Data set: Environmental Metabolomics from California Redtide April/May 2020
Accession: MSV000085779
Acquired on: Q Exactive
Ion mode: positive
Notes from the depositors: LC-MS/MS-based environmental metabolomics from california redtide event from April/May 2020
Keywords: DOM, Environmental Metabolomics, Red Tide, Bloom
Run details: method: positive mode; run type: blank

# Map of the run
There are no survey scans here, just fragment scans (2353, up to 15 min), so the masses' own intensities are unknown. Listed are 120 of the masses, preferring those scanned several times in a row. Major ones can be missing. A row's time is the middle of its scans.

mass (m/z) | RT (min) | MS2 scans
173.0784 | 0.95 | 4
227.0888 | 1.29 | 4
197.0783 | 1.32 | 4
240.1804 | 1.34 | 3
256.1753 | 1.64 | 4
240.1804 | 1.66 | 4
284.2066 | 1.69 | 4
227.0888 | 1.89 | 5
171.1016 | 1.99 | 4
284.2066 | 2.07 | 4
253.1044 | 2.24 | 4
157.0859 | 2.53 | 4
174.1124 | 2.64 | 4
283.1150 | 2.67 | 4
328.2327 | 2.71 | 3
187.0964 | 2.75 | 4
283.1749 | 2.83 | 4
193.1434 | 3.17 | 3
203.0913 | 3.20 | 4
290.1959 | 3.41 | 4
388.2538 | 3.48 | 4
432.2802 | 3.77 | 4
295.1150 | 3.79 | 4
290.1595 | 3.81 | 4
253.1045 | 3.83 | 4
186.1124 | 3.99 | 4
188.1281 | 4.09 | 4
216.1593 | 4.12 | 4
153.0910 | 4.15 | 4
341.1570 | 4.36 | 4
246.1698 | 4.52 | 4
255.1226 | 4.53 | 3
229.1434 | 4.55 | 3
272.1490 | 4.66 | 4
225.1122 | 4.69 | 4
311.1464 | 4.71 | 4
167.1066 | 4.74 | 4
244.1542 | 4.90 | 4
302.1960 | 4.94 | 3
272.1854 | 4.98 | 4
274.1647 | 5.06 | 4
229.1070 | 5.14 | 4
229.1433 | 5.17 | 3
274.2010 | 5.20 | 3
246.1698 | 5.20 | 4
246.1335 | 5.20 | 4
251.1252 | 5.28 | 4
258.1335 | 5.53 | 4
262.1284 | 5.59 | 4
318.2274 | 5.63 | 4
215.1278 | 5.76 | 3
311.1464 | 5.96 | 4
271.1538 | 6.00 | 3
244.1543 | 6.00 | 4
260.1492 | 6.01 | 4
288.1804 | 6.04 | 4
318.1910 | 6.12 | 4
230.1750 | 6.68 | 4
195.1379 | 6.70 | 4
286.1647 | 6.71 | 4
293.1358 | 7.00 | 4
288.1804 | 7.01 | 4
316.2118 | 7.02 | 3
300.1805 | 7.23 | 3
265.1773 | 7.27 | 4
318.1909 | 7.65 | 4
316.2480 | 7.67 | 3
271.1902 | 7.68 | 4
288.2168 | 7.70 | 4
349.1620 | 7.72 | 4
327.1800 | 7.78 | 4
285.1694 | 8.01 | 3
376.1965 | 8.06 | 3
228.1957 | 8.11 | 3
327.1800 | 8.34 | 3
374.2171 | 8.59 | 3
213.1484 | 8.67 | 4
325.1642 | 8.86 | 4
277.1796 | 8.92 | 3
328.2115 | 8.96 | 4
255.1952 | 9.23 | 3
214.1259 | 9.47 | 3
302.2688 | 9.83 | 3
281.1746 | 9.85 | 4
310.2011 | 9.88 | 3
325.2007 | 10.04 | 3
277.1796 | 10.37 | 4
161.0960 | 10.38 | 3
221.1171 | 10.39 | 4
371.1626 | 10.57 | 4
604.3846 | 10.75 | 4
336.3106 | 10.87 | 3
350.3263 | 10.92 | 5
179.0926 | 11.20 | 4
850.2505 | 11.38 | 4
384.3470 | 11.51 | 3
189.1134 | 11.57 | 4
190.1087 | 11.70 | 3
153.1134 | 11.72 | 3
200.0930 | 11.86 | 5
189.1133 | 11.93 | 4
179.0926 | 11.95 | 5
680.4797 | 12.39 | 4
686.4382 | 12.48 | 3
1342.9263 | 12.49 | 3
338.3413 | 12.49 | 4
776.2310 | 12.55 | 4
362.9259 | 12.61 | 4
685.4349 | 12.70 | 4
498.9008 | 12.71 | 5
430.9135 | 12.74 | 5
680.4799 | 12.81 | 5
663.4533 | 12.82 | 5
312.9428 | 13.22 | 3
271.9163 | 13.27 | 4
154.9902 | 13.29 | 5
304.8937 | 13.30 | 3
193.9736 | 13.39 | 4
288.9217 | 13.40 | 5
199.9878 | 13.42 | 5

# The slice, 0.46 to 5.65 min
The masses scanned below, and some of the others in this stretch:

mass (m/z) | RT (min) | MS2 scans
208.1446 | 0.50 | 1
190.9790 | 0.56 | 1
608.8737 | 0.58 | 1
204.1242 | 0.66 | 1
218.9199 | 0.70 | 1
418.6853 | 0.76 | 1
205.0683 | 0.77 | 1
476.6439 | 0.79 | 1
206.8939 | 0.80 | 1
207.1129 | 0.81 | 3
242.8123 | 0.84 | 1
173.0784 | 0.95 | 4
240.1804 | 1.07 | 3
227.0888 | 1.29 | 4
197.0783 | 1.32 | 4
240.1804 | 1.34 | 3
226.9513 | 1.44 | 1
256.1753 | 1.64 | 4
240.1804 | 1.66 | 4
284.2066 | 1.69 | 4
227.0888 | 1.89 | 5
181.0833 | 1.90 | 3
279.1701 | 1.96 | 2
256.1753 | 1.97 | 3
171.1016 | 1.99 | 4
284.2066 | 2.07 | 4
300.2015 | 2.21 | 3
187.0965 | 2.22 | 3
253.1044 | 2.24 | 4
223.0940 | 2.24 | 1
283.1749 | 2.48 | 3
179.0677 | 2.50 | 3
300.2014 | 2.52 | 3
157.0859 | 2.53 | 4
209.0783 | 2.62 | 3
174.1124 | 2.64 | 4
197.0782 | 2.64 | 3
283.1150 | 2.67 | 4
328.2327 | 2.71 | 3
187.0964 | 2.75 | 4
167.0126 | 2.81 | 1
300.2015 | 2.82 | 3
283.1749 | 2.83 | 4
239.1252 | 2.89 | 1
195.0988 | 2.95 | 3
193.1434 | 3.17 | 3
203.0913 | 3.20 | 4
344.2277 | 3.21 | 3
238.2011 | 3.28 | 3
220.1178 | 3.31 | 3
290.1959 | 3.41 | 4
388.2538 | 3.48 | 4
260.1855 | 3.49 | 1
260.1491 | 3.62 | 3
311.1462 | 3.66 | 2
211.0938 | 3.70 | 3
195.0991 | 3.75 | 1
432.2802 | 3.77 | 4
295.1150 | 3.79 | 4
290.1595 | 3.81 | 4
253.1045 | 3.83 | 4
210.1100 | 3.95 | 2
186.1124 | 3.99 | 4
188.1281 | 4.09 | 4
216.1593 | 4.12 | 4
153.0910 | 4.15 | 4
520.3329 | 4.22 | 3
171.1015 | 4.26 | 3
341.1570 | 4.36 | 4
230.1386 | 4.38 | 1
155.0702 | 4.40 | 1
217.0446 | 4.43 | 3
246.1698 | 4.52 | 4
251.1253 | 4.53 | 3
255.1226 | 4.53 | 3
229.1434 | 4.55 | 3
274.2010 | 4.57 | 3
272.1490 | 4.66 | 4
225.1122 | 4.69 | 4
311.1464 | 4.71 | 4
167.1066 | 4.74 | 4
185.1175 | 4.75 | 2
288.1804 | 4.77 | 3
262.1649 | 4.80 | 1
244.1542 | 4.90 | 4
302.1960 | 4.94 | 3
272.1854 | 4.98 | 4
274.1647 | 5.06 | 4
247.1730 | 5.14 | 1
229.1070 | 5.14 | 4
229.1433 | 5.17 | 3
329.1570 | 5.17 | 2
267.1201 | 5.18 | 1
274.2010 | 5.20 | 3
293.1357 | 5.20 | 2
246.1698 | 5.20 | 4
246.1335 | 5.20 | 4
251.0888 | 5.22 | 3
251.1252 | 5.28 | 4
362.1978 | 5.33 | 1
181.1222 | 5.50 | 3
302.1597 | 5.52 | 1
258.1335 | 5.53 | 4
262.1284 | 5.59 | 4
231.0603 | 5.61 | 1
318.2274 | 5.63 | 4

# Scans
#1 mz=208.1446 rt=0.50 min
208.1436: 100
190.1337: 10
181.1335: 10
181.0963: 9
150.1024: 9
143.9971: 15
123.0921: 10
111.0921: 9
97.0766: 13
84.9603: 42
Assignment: Best ion formula, uncertain: C11H18N3O+. This spectrum alone may not be enough to confirm it.
Peak assignments: 97.0766: C5H9N2+; 111.0921: C6H11N2+; 150.1024: C8H12N3+; 181.1335: C10H17N2O+; 190.1337: C11H16N3+; 208.1436: C11H18N3O+ precursor

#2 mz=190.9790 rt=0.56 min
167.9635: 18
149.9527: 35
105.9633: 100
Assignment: Reads as inorganic or metal-containing ion.

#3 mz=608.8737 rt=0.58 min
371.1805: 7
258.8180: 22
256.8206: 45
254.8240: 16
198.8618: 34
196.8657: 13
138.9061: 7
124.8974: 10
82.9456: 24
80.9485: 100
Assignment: Reads as inorganic or metal-containing ion.

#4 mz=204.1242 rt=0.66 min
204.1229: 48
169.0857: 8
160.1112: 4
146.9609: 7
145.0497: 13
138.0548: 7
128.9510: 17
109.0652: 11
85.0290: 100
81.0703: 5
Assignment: Small ions: 85.0290 C4H5O2+. No confident formula. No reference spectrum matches.

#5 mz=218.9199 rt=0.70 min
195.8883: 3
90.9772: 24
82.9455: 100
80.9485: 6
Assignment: Best ion formula, uncertain: C3HCl2F3NaO2+.
Chance of each structure for C3HCl2F3O2 [M+Na]+: dichloromethyl 2,2,2-trifluoroacetate, O=C(OC(Cl)Cl)C(F)(F)F, p=36%; not listed, p=64%
Peak assignments: 82.9455: CHCl2+

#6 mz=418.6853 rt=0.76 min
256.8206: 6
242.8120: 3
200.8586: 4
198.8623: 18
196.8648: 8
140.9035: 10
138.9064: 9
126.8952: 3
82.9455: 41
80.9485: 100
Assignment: Reads as inorganic or metal-containing ion.

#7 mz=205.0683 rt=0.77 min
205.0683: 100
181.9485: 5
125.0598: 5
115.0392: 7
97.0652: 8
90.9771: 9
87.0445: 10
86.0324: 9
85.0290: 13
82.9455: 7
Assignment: No confident formula. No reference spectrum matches.

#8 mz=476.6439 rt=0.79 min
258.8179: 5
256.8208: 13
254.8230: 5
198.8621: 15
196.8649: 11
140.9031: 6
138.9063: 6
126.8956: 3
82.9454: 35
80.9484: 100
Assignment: Reads as inorganic or metal-containing ion.

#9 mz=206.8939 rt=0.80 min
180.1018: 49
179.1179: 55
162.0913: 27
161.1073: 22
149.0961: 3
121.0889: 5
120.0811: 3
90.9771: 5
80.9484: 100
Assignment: Probably not a sample metabolite as such: salt cluster ion, CHO2Cl2Na4+.

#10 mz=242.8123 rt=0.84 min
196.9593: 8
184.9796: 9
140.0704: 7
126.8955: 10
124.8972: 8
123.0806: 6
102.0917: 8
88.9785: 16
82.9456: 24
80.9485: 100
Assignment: Reads as inorganic or metal-containing ion.

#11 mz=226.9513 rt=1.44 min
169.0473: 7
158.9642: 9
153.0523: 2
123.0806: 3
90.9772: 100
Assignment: Reads as salt cluster ion.

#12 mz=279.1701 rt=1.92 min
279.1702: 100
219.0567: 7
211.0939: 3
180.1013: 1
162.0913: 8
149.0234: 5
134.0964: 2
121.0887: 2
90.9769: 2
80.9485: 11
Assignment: Best ion formula, uncertain: C15H23N2O3+. This spectrum alone may not be enough to confirm it.

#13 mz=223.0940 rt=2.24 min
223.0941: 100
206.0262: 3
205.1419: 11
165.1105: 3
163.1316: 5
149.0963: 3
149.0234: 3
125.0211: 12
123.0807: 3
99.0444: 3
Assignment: Best ion formula, uncertain: C10H16NaO4+.

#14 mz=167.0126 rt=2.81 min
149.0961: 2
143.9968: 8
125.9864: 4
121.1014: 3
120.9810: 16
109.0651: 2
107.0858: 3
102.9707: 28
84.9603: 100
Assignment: Reads as inorganic or metal-containing ion.

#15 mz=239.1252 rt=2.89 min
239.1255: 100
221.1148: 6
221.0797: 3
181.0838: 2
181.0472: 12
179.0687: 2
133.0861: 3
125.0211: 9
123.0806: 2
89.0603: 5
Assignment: Best ion formula, uncertain: C11H20NaO4+.
Peak assignments: 89.0603: C4H9O2+; 125.0211: C4H6NaO3+; 133.0861: C6H13O3+; 179.0687: C8H12NaO3+; 181.0472: C7H10NaO4+; 181.0838: C8H14NaO3+; 221.1148: C11H18NaO3+; 239.1255: C11H20NaO4+ precursor

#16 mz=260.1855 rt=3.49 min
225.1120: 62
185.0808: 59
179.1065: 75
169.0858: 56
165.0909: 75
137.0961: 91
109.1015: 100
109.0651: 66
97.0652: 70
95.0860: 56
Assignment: Ion C13H26NO4+, likely [M+NH4]+ of C13H22O4; structure open.
Peak assignments: 95.0860: C7H11+; 97.0652: C6H9O+; 109.0651: C7H9O+; 109.1015: C8H13+; 165.0909: C10H13O2+; 179.1065: C11H15O2+

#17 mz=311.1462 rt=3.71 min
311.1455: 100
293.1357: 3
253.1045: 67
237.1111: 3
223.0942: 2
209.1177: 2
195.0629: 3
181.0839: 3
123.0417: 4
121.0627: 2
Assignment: No confident formula. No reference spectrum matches.

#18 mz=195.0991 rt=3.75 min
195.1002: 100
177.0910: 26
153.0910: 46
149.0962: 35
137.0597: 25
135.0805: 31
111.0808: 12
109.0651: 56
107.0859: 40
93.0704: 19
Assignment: Ion C9H16NaO3+, likely [M+Na]+ of C9H16O3; structure open. This ion alone may not settle the call.
Peak assignments: 93.0704: C7H9+; 107.0859: C8H11+; 109.0651: C7H9O+; 111.0808: C7H11O+; 135.0805: C9H11O+; 153.0910: C9H13O2+; 195.1002: C9H16NaO3+ precursor

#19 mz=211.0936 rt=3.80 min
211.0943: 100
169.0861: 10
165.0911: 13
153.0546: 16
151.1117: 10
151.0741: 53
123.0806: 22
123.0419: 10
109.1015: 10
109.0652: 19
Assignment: Best ion formula, uncertain: C9H16NaO4+. This spectrum alone may not be enough to confirm it.
Peak assignments: 109.0652: C7H9O+; 109.1015: C8H13+; 123.0419: C5H8NaO2+; 151.0741: C7H12NaO2+; 169.0861: C9H13O3+; 211.0943: C9H16NaO4+ precursor

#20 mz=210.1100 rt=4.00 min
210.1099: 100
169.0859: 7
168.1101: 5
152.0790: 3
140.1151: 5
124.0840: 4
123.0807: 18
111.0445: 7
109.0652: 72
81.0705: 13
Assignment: Ion formula C9H17NNaO3+; adduct and structure open. This ion alone may not settle the call.
Peak assignments: 81.0705: C6H9+; 109.0652: C7H9O+; 111.0445: C6H7O2+; 169.0859: C9H13O3+; 210.1099: C9H17NNaO3+ precursor

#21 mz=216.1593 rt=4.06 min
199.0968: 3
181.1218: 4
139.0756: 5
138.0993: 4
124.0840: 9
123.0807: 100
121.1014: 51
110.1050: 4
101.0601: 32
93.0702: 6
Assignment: Ion C11H22NO3+, likely [M+NH4]+ of C11H18O3; structure open.
Chance of each structure for C11H18O3 [M+NH4]+: undecane-2,5,10-trione, CC(=O)CCCCC(=O)CCC(C)=O, p=5%; undecane-2,6,10-trione, CC(=O)CCCC(=O)CCCC(C)=O, p=5%; 5-acetylnonane-2,8-dione, CC(=O)CCC(CCC(C)=O)C(C)=O, p=4%; not listed, p=86%
Peak assignments: 93.0702: C7H9+; 101.0601: C5H9O2+; 139.0756: C8H11O2+

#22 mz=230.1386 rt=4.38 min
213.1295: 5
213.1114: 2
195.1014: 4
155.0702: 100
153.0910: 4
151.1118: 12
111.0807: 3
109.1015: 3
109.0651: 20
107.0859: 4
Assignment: Ion C11H20NO4+, likely [M+NH4]+ of C11H16O4; structure open.
Peak assignments: 107.0859: C8H11+; 109.0651: C7H9O+; 151.1118: C10H15O+; 155.0702: C8H11O3+

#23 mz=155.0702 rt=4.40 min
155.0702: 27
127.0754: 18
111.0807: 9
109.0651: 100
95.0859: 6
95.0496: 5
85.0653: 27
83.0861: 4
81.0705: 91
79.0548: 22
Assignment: Ion formula C8H11O3+; adduct and structure open.
Peak assignments: 79.0548: C6H7+; 81.0705: C6H9+; 83.0861: C6H11+; 85.0653: C5H9O+; 95.0496: C6H7O+; 109.0651: C7H9O+; 111.0807: C7H11O+; 127.0754: C7H11O2+; 155.0702: C8H11O3+ precursor

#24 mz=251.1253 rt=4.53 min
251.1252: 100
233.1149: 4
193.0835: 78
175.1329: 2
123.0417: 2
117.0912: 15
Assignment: Ion C12H20NaO4+, likely [M+Na]+ of C12H20O4; structure open.
Peak assignments: 117.0912: C6H13O2+; 193.0835: C9H14NaO3+; 233.1149: C12H18NaO3+; 251.1252: C12H20NaO4+ precursor

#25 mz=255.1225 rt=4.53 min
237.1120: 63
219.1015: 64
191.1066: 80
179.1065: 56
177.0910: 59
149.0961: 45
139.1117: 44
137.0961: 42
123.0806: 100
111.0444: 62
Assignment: Ion formula C13H19O5+; adduct and structure open.
Peak assignments: 111.0444: C6H7O2+; 139.1117: C9H15O+; 149.0961: C10H13O+; 177.0910: C11H13O2+; 179.1065: C11H15O2+; 191.1066: C12H15O2+; 219.1015: C13H15O3+; 237.1120: C13H17O4+

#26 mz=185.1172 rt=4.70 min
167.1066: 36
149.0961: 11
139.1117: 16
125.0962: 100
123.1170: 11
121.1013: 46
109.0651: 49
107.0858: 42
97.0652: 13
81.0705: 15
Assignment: Ion formula C10H17O3+; adduct and structure open.
Peak assignments: 81.0705: C6H9+; 97.0652: C6H9O+; 107.0858: C8H11+; 109.0651: C7H9O+; 123.1170: C9H15+; 125.0962: C8H13O+; 139.1117: C9H15O+; 149.0961: C10H13O+; 167.1066: C10H15O2+

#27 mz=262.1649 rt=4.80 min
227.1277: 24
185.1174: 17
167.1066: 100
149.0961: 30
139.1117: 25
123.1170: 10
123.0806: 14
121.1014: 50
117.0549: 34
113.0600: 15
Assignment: Ion C12H24NO5+, likely [M+NH4]+ of C12H20O5; structure open.
Peak assignments: 113.0600: C6H9O2+; 117.0549: C5H9O3+; 123.1170: C9H15+; 139.1117: C9H15O+; 149.0961: C10H13O+; 167.1066: C10H15O2+; 185.1174: C10H17O3+; 227.1277: C12H19O4+

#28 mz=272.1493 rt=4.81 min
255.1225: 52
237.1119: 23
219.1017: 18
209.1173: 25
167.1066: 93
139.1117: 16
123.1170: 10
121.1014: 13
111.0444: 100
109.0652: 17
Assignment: Ion C13H22NO5+, likely [M+NH4]+ of C13H18O5; structure open.
Peak assignments: 109.0652: C7H9O+; 111.0444: C6H7O2+; 123.1170: C9H15+; 139.1117: C9H15O+; 167.1066: C10H15O2+; 209.1173: C12H17O3+; 219.1017: C13H15O3+

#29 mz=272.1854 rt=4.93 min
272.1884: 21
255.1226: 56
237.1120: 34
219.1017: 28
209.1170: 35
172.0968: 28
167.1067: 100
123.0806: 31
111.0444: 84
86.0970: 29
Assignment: Best ion formula, uncertain: C14H26NO4+.
Peak assignments: 111.0444: C6H7O2+; 167.1067: C10H15O2+; 172.0968: C8H14NO3+; 209.1170: C12H17O3+; 272.1884: C14H26NO4+ precursor

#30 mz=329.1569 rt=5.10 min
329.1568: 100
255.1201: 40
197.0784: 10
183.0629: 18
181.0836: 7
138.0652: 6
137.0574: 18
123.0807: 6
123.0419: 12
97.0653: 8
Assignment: Ion C14H26NaO7+, likely [M+Na]+ of C14H26O7; structure open.
Peak assignments: 97.0653: C6H9O+; 123.0419: C5H8NaO2+; 137.0574: C6H10NaO2+; 181.0836: C8H14NaO3+; 183.0629: C7H12NaO4+; 197.0784: C8H14NaO4+; 329.1568: C14H26NaO7+ precursor

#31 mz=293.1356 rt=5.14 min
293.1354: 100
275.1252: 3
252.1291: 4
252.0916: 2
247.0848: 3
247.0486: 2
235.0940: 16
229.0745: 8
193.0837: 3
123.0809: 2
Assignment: Precursor loses H2O to 275.1252. No confident formula. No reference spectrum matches.

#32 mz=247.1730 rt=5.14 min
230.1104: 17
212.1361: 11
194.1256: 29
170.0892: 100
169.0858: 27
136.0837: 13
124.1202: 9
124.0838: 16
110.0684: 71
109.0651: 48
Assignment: Best ion formula, uncertain: C12H24NO4+. The selected precursor is its M+1 isotope peak.

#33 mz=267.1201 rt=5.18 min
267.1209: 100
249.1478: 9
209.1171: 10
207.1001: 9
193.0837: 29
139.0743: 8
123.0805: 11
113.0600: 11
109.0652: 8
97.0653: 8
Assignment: Ion C12H20NaO5+, likely [M+Na]+ of C12H20O5; structure open. This ion alone may not settle the call.
Peak assignments: 97.0653: C6H9O+; 109.0652: C7H9O+; 113.0600: C6H9O2+; 139.0743: C6H12NaO2+; 193.0837: C9H14NaO3+; 207.1001: C10H16NaO3+; 209.1171: C12H17O3+; 267.1209: C12H20NaO5+ precursor

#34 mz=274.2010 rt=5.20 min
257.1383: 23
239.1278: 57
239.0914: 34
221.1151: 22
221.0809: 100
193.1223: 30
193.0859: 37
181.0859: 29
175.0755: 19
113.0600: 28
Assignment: Best ion formula, uncertain: C14H28NO4+. Some main peaks are unassigned, so the spectrum may be mixed.

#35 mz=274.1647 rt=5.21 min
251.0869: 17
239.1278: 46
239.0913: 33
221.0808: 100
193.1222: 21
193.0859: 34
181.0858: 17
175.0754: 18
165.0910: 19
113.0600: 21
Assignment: Ion C13H24NO5+, likely [M+NH4]+ of C13H20O5; structure open.
Peak assignments: 113.0600: C6H9O2+; 165.0910: C10H13O2+; 175.0754: C11H11O2+; 181.0858: C10H13O3+; 193.0859: C11H13O3+; 193.1222: C12H17O2+; 239.1278: C13H19O4+

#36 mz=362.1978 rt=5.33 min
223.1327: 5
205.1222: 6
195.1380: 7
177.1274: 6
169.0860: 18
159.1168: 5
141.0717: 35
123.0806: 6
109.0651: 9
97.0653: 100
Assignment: Best ion formula, uncertain: C20H28NO5+. This spectrum alone may not be enough to confirm it.
Peak assignments: 97.0653: C6H9O+; 109.0651: C7H9O+; 159.1168: C12H15+; 169.0860: C9H13O3+; 177.1274: C12H17O+; 195.1380: C12H19O2+; 205.1222: C13H17O2+; 223.1327: C13H19O3+

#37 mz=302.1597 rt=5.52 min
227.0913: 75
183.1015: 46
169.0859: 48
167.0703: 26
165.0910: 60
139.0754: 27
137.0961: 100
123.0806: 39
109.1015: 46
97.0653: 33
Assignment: Ion C14H24NO6+, likely [M+NH4]+ of C14H20O6; structure open.
Peak assignments: 97.0653: C6H9O+; 109.1015: C8H13+; 139.0754: C8H11O2+; 165.0910: C10H13O2+; 167.0703: C9H11O3+; 169.0859: C9H13O3+; 183.1015: C10H15O3+; 227.0913: C11H15O5+

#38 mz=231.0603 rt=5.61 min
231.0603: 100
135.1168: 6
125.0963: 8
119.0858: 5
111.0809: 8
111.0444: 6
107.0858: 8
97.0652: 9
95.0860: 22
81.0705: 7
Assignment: Ranked ion formulas (unconfirmed): C10H16O2PS+, score 0.17; C11H16ClOS+, score 0.09. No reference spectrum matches.

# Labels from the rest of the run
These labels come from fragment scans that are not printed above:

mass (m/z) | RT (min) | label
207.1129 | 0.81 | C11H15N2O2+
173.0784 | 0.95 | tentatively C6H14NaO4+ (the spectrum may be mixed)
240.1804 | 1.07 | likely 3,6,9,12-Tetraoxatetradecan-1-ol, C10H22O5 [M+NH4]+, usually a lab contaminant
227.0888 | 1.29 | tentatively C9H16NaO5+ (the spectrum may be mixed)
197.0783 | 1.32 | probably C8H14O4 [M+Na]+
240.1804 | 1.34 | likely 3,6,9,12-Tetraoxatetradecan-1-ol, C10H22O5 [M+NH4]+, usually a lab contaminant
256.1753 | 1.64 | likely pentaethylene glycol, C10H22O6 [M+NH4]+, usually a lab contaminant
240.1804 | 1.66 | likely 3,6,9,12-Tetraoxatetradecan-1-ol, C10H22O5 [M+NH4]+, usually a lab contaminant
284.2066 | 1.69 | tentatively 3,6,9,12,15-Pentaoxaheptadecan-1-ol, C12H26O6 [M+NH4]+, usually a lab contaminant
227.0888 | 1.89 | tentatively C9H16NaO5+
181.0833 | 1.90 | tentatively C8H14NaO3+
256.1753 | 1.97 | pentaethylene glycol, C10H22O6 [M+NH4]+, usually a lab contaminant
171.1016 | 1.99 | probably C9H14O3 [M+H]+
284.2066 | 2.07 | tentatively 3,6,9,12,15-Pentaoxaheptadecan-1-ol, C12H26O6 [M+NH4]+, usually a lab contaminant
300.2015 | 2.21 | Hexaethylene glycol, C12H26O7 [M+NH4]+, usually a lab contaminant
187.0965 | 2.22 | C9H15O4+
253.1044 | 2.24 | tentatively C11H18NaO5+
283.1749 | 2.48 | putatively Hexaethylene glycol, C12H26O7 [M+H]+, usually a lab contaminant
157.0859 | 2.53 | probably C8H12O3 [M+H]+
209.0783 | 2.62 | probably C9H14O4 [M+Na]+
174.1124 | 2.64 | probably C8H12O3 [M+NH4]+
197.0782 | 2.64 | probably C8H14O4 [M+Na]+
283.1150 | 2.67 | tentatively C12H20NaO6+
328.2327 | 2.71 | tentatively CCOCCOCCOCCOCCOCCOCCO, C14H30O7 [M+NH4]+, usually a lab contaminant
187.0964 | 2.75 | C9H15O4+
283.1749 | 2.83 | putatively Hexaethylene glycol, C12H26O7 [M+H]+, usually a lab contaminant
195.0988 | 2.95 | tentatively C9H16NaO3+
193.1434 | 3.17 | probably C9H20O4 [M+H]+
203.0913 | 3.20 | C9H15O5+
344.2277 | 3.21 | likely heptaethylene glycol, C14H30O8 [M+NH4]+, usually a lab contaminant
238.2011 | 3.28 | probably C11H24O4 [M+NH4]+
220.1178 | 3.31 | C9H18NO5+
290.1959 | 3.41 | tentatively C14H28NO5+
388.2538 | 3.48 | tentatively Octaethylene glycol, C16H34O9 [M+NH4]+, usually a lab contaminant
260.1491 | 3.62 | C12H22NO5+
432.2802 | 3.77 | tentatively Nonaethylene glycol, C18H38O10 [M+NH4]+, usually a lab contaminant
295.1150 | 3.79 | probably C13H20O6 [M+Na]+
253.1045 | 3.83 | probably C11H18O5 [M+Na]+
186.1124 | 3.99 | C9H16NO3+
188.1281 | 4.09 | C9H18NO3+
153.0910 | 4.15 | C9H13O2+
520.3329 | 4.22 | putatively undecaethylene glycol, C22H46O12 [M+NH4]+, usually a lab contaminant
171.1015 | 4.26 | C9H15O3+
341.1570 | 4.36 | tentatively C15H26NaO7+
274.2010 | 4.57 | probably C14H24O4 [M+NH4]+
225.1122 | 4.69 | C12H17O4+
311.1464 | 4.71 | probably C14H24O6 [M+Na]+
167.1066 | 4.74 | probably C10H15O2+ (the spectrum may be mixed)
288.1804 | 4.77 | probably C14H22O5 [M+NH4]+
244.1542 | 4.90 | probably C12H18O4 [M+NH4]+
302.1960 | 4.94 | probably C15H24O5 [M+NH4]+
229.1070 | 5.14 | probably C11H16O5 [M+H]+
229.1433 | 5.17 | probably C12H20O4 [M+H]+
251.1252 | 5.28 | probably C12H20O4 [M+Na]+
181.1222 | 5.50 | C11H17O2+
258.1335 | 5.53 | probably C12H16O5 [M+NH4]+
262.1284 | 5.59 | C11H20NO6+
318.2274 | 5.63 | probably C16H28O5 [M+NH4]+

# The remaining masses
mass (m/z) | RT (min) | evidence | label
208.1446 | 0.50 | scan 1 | tentatively C11H18N3O+
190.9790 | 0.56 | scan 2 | probably an inorganic or metal-containing ion
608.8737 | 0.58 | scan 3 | probably an inorganic or metal-containing ion
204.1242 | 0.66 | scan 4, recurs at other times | not assigned (perhaps background, or a peak's tail)
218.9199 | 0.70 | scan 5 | tentatively C3HCl2F3NaO2+
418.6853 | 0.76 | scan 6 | probably an inorganic or metal-containing ion
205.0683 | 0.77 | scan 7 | not assigned
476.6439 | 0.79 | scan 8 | probably an inorganic or metal-containing ion
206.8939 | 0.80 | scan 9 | probably a salt cluster ion
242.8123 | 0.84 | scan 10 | probably an inorganic or metal-containing ion
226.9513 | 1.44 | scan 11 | probably a salt cluster ion
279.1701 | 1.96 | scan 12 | tentatively C15H23N2O3+
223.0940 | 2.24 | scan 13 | tentatively C10H16NaO4+
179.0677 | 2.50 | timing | probably [M+Na]+ of the molecule that gives 157.0859 (C8H12O3)
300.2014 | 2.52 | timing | probably [M+NH4]+ of the molecule that gives 283.1749 (putatively Hexaethylene glycol), usually a lab contaminant
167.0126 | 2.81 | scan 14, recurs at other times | probably an inorganic or metal-containing ion (perhaps background, or a peak's tail)
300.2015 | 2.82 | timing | probably [M+NH4]+ of the molecule that gives 283.1749 (putatively Hexaethylene glycol), usually a lab contaminant
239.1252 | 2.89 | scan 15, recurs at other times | tentatively C11H20NaO4+ (perhaps background, or a peak's tail)
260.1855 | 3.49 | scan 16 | probably C13H22O4 [M+NH4]+
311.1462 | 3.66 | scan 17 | not assigned
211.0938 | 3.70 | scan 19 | tentatively C9H16NaO4+
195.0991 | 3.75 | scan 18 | probably C9H16O3 [M+Na]+
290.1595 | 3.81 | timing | probably [M+NH4]+ of the molecule that gives 295.1150 (C13H20O6)
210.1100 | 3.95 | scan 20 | probably C9H17NNaO3+
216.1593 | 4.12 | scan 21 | probably C11H18O3 [M+NH4]+
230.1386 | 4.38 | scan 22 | probably C11H16O4 [M+NH4]+
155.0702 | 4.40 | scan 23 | C8H11O3+
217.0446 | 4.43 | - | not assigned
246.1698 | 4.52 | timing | probably [M+NH4]+ of the molecule that gives 251.1253 (C12H20O4)
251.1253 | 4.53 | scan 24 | probably C12H20O4 [M+Na]+
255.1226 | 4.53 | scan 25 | C13H19O5+
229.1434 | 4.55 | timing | probably [M+H]+ of the molecule that gives 251.1253 (C12H20O4)
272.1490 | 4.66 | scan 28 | probably C13H18O5 [M+NH4]+
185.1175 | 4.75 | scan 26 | C10H17O3+
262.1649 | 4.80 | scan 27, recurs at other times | probably C12H20O5 [M+NH4]+ (perhaps background, or a peak's tail)
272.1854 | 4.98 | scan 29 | tentatively C14H26NO4+
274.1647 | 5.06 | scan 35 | probably C13H20O5 [M+NH4]+
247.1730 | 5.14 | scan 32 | perhaps an isotope peak of C12H24NO4+
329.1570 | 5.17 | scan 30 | probably C14H26O7 [M+Na]+
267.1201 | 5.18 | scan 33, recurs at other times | probably C12H20O5 [M+Na]+ (perhaps background, or a peak's tail)
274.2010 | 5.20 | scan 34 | tentatively C14H28NO4+ (the spectrum may be mixed)
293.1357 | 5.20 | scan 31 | not assigned
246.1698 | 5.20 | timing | probably [M+NH4]+ of the molecule that gives 229.1433 (C12H20O4)
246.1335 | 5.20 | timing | probably [M+NH4]+ of the molecule that gives 229.1070 (C11H16O5)
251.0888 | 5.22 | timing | probably [M+Na]+ of the molecule that gives 229.1070 (C11H16O5)
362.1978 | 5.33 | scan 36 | tentatively C20H28NO5+
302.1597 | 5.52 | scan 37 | probably C14H20O6 [M+NH4]+
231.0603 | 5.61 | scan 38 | not assigned

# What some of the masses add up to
- At 2.48 min, 2 masses probably come from one molecule, putatively Hexaethylene glycol (C12H26O7), usually a lab contaminant: 283.1749 [M+H]+ and 300.2014 [M+NH4]+.
- At 2.53 min, 2 masses probably come from one molecule, C8H12O3: 157.0859 [M+H]+ and 179.0677 [M+Na]+.
- At 2.83 min, 2 masses probably come from one molecule, putatively Hexaethylene glycol (C12H26O7), usually a lab contaminant: 283.1749 [M+H]+ and 300.2015 [M+NH4]+.
- At 3.79 min, 2 masses probably come from one molecule, C13H20O6: 295.1150 [M+Na]+ and 290.1595 [M+NH4]+.
- At 4.53 min, 3 masses probably come from one molecule, C12H20O4: 251.1253 [M+Na]+, 229.1434 [M+H]+ and 246.1698 [M+NH4]+.
- At 5.14 min, 3 masses probably come from one molecule, C11H16O5: 229.1070 [M+H]+, 251.0888 [M+Na]+ and 246.1335 [M+NH4]+.
- At 5.17 min, 2 masses probably come from one molecule, C12H20O4: 229.1433 [M+H]+ and 246.1698 [M+NH4]+.